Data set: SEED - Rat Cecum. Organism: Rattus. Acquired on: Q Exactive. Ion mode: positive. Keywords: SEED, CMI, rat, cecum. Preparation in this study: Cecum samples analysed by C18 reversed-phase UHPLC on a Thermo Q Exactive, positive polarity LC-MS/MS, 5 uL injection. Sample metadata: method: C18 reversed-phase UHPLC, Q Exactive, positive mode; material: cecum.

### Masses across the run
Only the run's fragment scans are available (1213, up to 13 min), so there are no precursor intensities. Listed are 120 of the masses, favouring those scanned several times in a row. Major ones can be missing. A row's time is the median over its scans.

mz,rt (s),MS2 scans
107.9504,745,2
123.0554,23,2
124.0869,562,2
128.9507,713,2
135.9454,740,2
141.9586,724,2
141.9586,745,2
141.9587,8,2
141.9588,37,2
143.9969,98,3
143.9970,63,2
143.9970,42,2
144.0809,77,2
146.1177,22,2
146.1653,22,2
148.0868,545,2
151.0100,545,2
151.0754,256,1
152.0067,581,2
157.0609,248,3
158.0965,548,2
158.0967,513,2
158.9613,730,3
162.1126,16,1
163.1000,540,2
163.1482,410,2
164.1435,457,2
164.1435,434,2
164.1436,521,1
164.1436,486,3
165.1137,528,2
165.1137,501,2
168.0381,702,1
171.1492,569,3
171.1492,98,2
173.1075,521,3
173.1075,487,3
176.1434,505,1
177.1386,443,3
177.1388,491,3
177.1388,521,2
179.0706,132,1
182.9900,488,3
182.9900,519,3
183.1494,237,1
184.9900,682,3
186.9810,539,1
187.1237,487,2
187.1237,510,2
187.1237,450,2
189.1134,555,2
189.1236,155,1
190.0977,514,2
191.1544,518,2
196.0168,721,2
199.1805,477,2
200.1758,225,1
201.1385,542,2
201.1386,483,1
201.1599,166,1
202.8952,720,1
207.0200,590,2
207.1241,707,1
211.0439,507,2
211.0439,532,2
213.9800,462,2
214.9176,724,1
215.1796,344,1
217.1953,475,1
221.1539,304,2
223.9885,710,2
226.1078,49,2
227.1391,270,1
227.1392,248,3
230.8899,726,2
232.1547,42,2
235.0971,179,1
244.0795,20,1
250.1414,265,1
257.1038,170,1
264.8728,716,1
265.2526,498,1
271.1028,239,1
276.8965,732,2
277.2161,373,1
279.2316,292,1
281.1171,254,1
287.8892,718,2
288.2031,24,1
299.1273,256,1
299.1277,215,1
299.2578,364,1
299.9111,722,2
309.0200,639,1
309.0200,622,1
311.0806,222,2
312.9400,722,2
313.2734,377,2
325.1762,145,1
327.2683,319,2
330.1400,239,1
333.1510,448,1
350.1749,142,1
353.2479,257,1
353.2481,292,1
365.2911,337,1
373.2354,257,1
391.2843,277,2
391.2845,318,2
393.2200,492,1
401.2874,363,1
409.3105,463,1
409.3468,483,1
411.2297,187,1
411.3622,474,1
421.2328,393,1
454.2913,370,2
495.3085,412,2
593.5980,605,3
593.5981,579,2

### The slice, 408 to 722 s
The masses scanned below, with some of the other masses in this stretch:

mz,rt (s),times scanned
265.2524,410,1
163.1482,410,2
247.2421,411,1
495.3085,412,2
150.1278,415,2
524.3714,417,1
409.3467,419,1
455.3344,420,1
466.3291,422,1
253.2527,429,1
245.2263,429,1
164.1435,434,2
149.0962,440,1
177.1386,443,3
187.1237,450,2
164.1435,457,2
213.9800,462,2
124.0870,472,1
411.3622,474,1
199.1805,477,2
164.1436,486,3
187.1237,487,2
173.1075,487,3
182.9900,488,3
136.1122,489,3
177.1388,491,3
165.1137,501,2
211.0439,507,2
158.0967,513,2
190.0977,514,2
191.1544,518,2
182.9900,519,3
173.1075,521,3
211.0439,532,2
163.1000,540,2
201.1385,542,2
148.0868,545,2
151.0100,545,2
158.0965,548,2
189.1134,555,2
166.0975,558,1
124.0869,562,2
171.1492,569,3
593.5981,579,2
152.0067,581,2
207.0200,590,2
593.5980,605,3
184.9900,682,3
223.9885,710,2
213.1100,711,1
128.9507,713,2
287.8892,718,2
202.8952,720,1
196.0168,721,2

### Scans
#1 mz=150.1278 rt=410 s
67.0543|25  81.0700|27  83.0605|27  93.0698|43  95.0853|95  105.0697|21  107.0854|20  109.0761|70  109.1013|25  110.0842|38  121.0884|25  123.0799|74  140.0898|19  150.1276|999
Ion formula C10H16N+; adduct and structure open.
Peak formulas, by exact mass:
  150.1276 = C10H16N+ precursor
  121.0884 = C8H11N+•
  109.1013 = C8H13+ loss of C2H3N
  107.0854 = C8H11+ loss of C2H5N
  105.0697 = C8H9+ loss of C2H7N
  95.0853 = C7H11+ loss of C3H5N
  93.0698 = C7H9+ loss of C3H7N
  81.0700 = C6H9+ loss of C4H7N
  67.0543 = C5H7+ loss of C5H9N

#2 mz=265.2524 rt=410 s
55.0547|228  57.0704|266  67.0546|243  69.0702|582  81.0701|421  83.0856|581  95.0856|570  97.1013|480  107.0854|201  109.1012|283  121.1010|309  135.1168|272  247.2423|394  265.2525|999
C18H34O2, seen as [M+H-H2O]+: FA 18:1.
Peak formulas, by exact mass:
  265.2525 = C18H33O+ precursor
  247.2423 = C18H31+ loss of H2O
  135.1168 = C10H15+
  121.1010 = C9H13+
  109.1012 = C8H13+
  107.0854 = C8H11+
  97.1013 = C7H13+
  95.0856 = C7H11+
  83.0856 = C6H11+
  81.0701 = C6H9+
  69.0702 = C5H9+
  67.0546 = C5H7+
  57.0704 = C4H9+
  55.0547 = C4H7+

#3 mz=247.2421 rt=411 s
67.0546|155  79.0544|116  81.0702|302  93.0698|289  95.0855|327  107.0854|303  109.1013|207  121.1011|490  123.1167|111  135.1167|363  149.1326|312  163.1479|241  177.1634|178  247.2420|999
Appears at about the same time as scan 2, and together they fit one molecule, C18H34O2, as [M+H-H2O]+ there and [M+H-2H2O]+ here. That would make the ion C18H31+.
Peak formulas, by exact mass:
  247.2420 = C18H31+ precursor
  177.1634 = C13H21+ loss of C5H10
  163.1479 = C12H19+ loss of C6H12
  149.1326 = C11H17+ loss of C7H14
  135.1167 = C10H15+
  123.1167 = C9H15+
  121.1011 = C9H13+
  109.1013 = C8H13+
  107.0854 = C8H11+
  95.0855 = C7H11+
  93.0698 = C7H9+
  81.0702 = C6H9+
  79.0544 = C6H7+
  67.0546 = C5H7+

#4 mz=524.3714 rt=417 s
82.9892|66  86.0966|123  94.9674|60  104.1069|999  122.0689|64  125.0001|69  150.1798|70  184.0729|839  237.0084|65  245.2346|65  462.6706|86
Lipid: LPC 18:0 (C26H54NO7P, [M+H]+).
Peak formulas, by exact mass:
  184.0729 = C5H15NO4P+
  125.0001 = C2H6O4P+
  104.1069 = C5H14NO+
  86.0966 = C5H12N+
  82.9892 = H4O3P+

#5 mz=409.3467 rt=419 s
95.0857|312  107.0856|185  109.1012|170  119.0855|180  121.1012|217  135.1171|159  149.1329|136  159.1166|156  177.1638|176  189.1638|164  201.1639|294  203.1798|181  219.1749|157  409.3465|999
Ion formula C29H45O+; adduct and structure open.
Peak formulas, by exact mass:
  409.3465 = C29H45O+ precursor
  219.1749 = C15H23O+
  203.1798 = C15H23+
  201.1639 = C15H21+
  189.1638 = C14H21+
  177.1638 = C13H21+
  159.1166 = C12H15+
  149.1329 = C11H17+
  135.1171 = C10H15+
  121.1012 = C9H13+
  119.0855 = C9H11+
  109.1012 = C8H13+
  107.0856 = C8H11+
  95.0857 = C7H11+

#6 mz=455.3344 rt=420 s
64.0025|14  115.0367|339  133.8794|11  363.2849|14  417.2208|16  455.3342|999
Ion formula C24H48NaO6+; adduct and structure open.
Peak formulas, by exact mass:
  455.3342 = C24H48NaO6+ precursor
  115.0367 = C3H8NaO3+

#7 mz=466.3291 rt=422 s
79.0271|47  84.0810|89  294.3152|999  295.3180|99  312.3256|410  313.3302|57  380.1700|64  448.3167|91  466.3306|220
C23H49NO6P+; most likely C23H48NO6P as [M+H]+. No structure assigned.
Chance of each structure for C23H48NO6P [M+H]+:
  0.09 CCCCCCCCC=CCCCCCCCCNCCOP(=O)(O)OCC(O)CO (in silico)
  0.91 something else
Peak formulas, by exact mass:
  466.3306 = C23H49NO6P+ precursor
  312.3256 = C20H42NO+
  294.3152 = C20H40N+
  84.0810 = C5H10N+

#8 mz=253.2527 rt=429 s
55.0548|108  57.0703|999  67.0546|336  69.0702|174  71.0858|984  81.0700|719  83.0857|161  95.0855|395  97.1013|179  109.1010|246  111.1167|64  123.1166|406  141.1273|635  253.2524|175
Ion formula C17H33O+; adduct and structure open. Class: Fatty Acyls.
Peak formulas, by exact mass:
  253.2524 = C17H33O+ precursor
  141.1273 = C9H17O+
  123.1166 = C9H15+
  111.1167 = C8H15+
  109.1010 = C8H13+
  97.1013 = C7H13+
  95.0855 = C7H11+
  83.0857 = C6H11+
  81.0700 = C6H9+
  71.0858 = C5H11+
  69.0702 = C5H9+
  67.0546 = C5H7+
  57.0703 = C4H9+
  55.0548 = C4H7+

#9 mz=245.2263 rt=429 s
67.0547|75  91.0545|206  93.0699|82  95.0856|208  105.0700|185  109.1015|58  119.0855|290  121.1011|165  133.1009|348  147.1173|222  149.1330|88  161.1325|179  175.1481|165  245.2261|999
Ion formula C18H29+; adduct and structure open.
Peak formulas, by exact mass:
  245.2261 = C18H29+ precursor
  175.1481 = C13H19+ loss of C5H10
  161.1325 = C12H17+ loss of C6H12
  149.1330 = C11H17+ loss of C7H12
  147.1173 = C11H15+ loss of C7H14
  133.1009 = C10H13+
  121.1011 = C9H13+
  119.0855 = C9H11+
  109.1015 = C8H13+
  105.0700 = C8H9+
  95.0856 = C7H11+
  93.0699 = C7H9+
  91.0545 = C7H7+
  67.0547 = C5H7+

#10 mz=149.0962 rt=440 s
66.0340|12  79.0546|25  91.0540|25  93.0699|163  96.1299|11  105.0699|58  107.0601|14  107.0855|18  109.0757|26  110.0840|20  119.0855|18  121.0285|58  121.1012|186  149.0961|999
C10H13O+; most likely C10H12O as [M+H]+. No structure assigned.
Chance of each structure for C10H12O [M+H]+:
  0.11 Mesitaldehyde, Cc1cc(C)c(C=O)c(C)c1
  0.03 Cuminaldehyde, CC(C)c1ccc(C=O)cc1
  0.03 2,4,5-trimethylbenzaldehyde, Cc1cc(C)c(C=O)cc1C
  0.83 something else
Peak formulas, by exact mass:
  149.0961 = C10H13O+ precursor
  121.1012 = C9H13+ loss of CO
  119.0855 = C9H11+ loss of CH2O
  107.0855 = C8H11+ loss of C2H2O
  105.0699 = C8H9+ loss of C2H4O
  93.0699 = C7H9+ loss of C3H4O
  91.0540 = C7H7+ loss of C3H6O
  79.0546 = C6H7+ loss of C4H6O

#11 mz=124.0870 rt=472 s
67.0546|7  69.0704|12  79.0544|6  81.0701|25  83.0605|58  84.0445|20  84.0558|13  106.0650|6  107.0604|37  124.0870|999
Ion formula C6H10N3+; adduct and structure open. Class: Diazines.
Peak formulas, by exact mass:
  124.0870 = C6H10N3+ precursor
  107.0604 = C6H7N2+ loss of NH3
  84.0558 = C3H6N3+ loss of C3H4
  83.0605 = C4H7N2+ loss of C2H3N
  69.0704 = C5H9+ loss of CHN3
  67.0546 = C5H7+ loss of CH3N3

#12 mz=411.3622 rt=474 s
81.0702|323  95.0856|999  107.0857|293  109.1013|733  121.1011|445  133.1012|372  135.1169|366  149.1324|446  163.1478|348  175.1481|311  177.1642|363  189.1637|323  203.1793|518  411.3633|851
Ion formula C29H47O+; adduct and structure open.
Peak formulas, by exact mass:
  411.3633 = C29H47O+ precursor
  203.1793 = C15H23+
  189.1637 = C14H21+
  177.1642 = C13H21+
  175.1481 = C13H19+
  163.1478 = C12H19+
  149.1324 = C11H17+
  135.1169 = C10H15+
  133.1012 = C10H13+
  121.1011 = C9H13+
  109.1013 = C8H13+
  107.0857 = C8H11+
  95.0856 = C7H11+
  81.0702 = C6H9+

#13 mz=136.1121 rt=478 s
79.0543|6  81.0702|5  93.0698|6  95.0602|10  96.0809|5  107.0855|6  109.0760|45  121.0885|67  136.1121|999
Ion formula C9H14N+; adduct and structure open.
Peak formulas, by exact mass:
  136.1121 = C9H14N+ precursor
  121.0885 = C8H11N+•
  107.0855 = C8H11+ loss of CH3N
  96.0809 = C6H10N+ loss of C3H4
  93.0698 = C7H9+ loss of C2H5N
  81.0702 = C6H9+ loss of C3H5N
  79.0543 = C6H7+ loss of C3H7N

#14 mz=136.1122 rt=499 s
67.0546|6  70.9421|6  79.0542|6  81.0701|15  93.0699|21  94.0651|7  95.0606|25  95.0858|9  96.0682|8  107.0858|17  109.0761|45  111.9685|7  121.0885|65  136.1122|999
Ion formula C9H14N+; adduct and structure open.
Peak formulas, by exact mass:
  136.1122 = C9H14N+ precursor
  121.0885 = C8H11N+•
  107.0858 = C8H11+ loss of CH3N
  95.0858 = C7H11+ loss of C2H3N
  94.0651 = C6H8N+ loss of C3H6
  93.0699 = C7H9+ loss of C2H5N
  81.0701 = C6H9+ loss of C3H5N
  79.0542 = C6H7+ loss of C3H7N
  67.0546 = C5H7+ loss of C4H7N

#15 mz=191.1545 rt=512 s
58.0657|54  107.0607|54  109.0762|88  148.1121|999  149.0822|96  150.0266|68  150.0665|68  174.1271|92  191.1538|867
C12H19N2+; most likely C12H18N2 as [M+H]+. No structure assigned.
Peak formulas, by exact mass:
  191.1538 = C12H19N2+ precursor
  174.1271 = C12H16N+ loss of NH3
  148.1121 = C10H14N+ loss of C2H5N
  109.0762 = C6H9N2+ loss of C6H10
  107.0607 = C6H7N2+ loss of C6H12
  58.0657 = C3H8N+

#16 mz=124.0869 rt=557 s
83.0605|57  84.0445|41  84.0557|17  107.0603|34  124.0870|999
Ion formula C6H10N3+; adduct and structure open.
Peak formulas, by exact mass:
  124.0870 = C6H10N3+ precursor
  107.0603 = C6H7N2+ loss of NH3
  84.0557 = C3H6N3+ loss of C3H4
  83.0605 = C4H7N2+ loss of C2H3N

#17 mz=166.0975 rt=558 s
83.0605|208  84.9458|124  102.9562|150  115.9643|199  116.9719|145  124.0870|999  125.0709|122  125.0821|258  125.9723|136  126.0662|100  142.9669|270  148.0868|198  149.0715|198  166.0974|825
C8H12N3O+; most likely C8H11N3O as [M+H]+. No structure assigned.
Peak formulas, by exact mass:
  166.0974 = C8H12N3O+ precursor
  149.0715 = C8H9N2O+ loss of NH3
  148.0868 = C8H10N3+ loss of H2O
  126.0662 = C5H8N3O+ loss of C3H4
  125.0709 = C6H9N2O+ loss of C2H3N
  124.0870 = C6H10N3+ loss of C2H2O
  83.0605 = C4H7N2+ loss of C4H5NO

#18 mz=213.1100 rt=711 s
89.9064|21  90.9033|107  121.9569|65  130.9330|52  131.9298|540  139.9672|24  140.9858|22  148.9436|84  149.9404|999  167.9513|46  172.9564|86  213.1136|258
Likely inorganic or metal-containing ion.

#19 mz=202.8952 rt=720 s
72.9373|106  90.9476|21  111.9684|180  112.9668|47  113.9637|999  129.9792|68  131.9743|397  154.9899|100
Likely inorganic or metal-containing ion.

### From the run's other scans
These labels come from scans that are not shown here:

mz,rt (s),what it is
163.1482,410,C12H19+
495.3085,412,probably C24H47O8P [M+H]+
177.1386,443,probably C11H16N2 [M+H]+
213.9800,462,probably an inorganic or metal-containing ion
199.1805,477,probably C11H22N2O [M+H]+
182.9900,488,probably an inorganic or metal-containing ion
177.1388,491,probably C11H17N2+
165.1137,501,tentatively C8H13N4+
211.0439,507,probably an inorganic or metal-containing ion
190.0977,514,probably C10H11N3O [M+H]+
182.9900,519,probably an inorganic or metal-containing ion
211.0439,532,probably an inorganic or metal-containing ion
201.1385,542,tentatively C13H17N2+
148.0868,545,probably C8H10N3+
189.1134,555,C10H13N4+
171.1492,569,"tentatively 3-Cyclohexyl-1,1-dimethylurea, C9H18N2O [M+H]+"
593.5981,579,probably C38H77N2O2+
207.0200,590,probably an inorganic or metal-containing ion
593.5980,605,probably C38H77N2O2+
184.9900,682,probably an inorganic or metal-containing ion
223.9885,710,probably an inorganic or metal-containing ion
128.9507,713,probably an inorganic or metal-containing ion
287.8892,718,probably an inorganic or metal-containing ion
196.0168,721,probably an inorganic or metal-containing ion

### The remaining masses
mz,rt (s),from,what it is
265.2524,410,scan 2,"putatively FA 18:1, C18H34O2 [M+H-H2O]+"
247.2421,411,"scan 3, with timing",probably [M+H-2H2O]+ of the molecule that gives 265.2524 (putatively FA 18:1)
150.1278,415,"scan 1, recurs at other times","C10H16N+ (perhaps background, or a peak's tail)"
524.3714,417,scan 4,"LPC 18:0, C26H54NO7P [M+H]+"
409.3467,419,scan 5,C29H45O+
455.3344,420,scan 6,C24H48NaO6+
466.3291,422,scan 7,probably C23H48NO6P [M+H]+
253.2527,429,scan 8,C17H33O+
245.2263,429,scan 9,C18H29+
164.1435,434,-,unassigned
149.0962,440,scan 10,probably C10H12O [M+H]+
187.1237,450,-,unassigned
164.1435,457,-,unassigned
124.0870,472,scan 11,C6H10N3+
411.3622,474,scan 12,C29H47O+
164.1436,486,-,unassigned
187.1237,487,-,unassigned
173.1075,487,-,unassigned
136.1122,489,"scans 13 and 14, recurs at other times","C9H14N+ (perhaps background, or a peak's tail)"
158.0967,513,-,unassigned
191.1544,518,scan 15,probably C12H18N2 [M+H]+
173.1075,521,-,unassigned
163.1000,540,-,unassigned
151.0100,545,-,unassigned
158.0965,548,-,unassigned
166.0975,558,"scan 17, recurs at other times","probably C8H11N3O [M+H]+ (perhaps background, or a peak's tail)"
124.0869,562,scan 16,C6H10N3+
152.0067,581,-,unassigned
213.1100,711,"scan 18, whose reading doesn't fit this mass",unassigned
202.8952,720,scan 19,probably an inorganic or metal-containing ion

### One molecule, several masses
- At 410 s, 2 masses probably come from one molecule, putatively FA 18:1 (C18H34O2): 265.2524 [M+H-H2O]+ and 247.2421 [M+H-2H2O]+.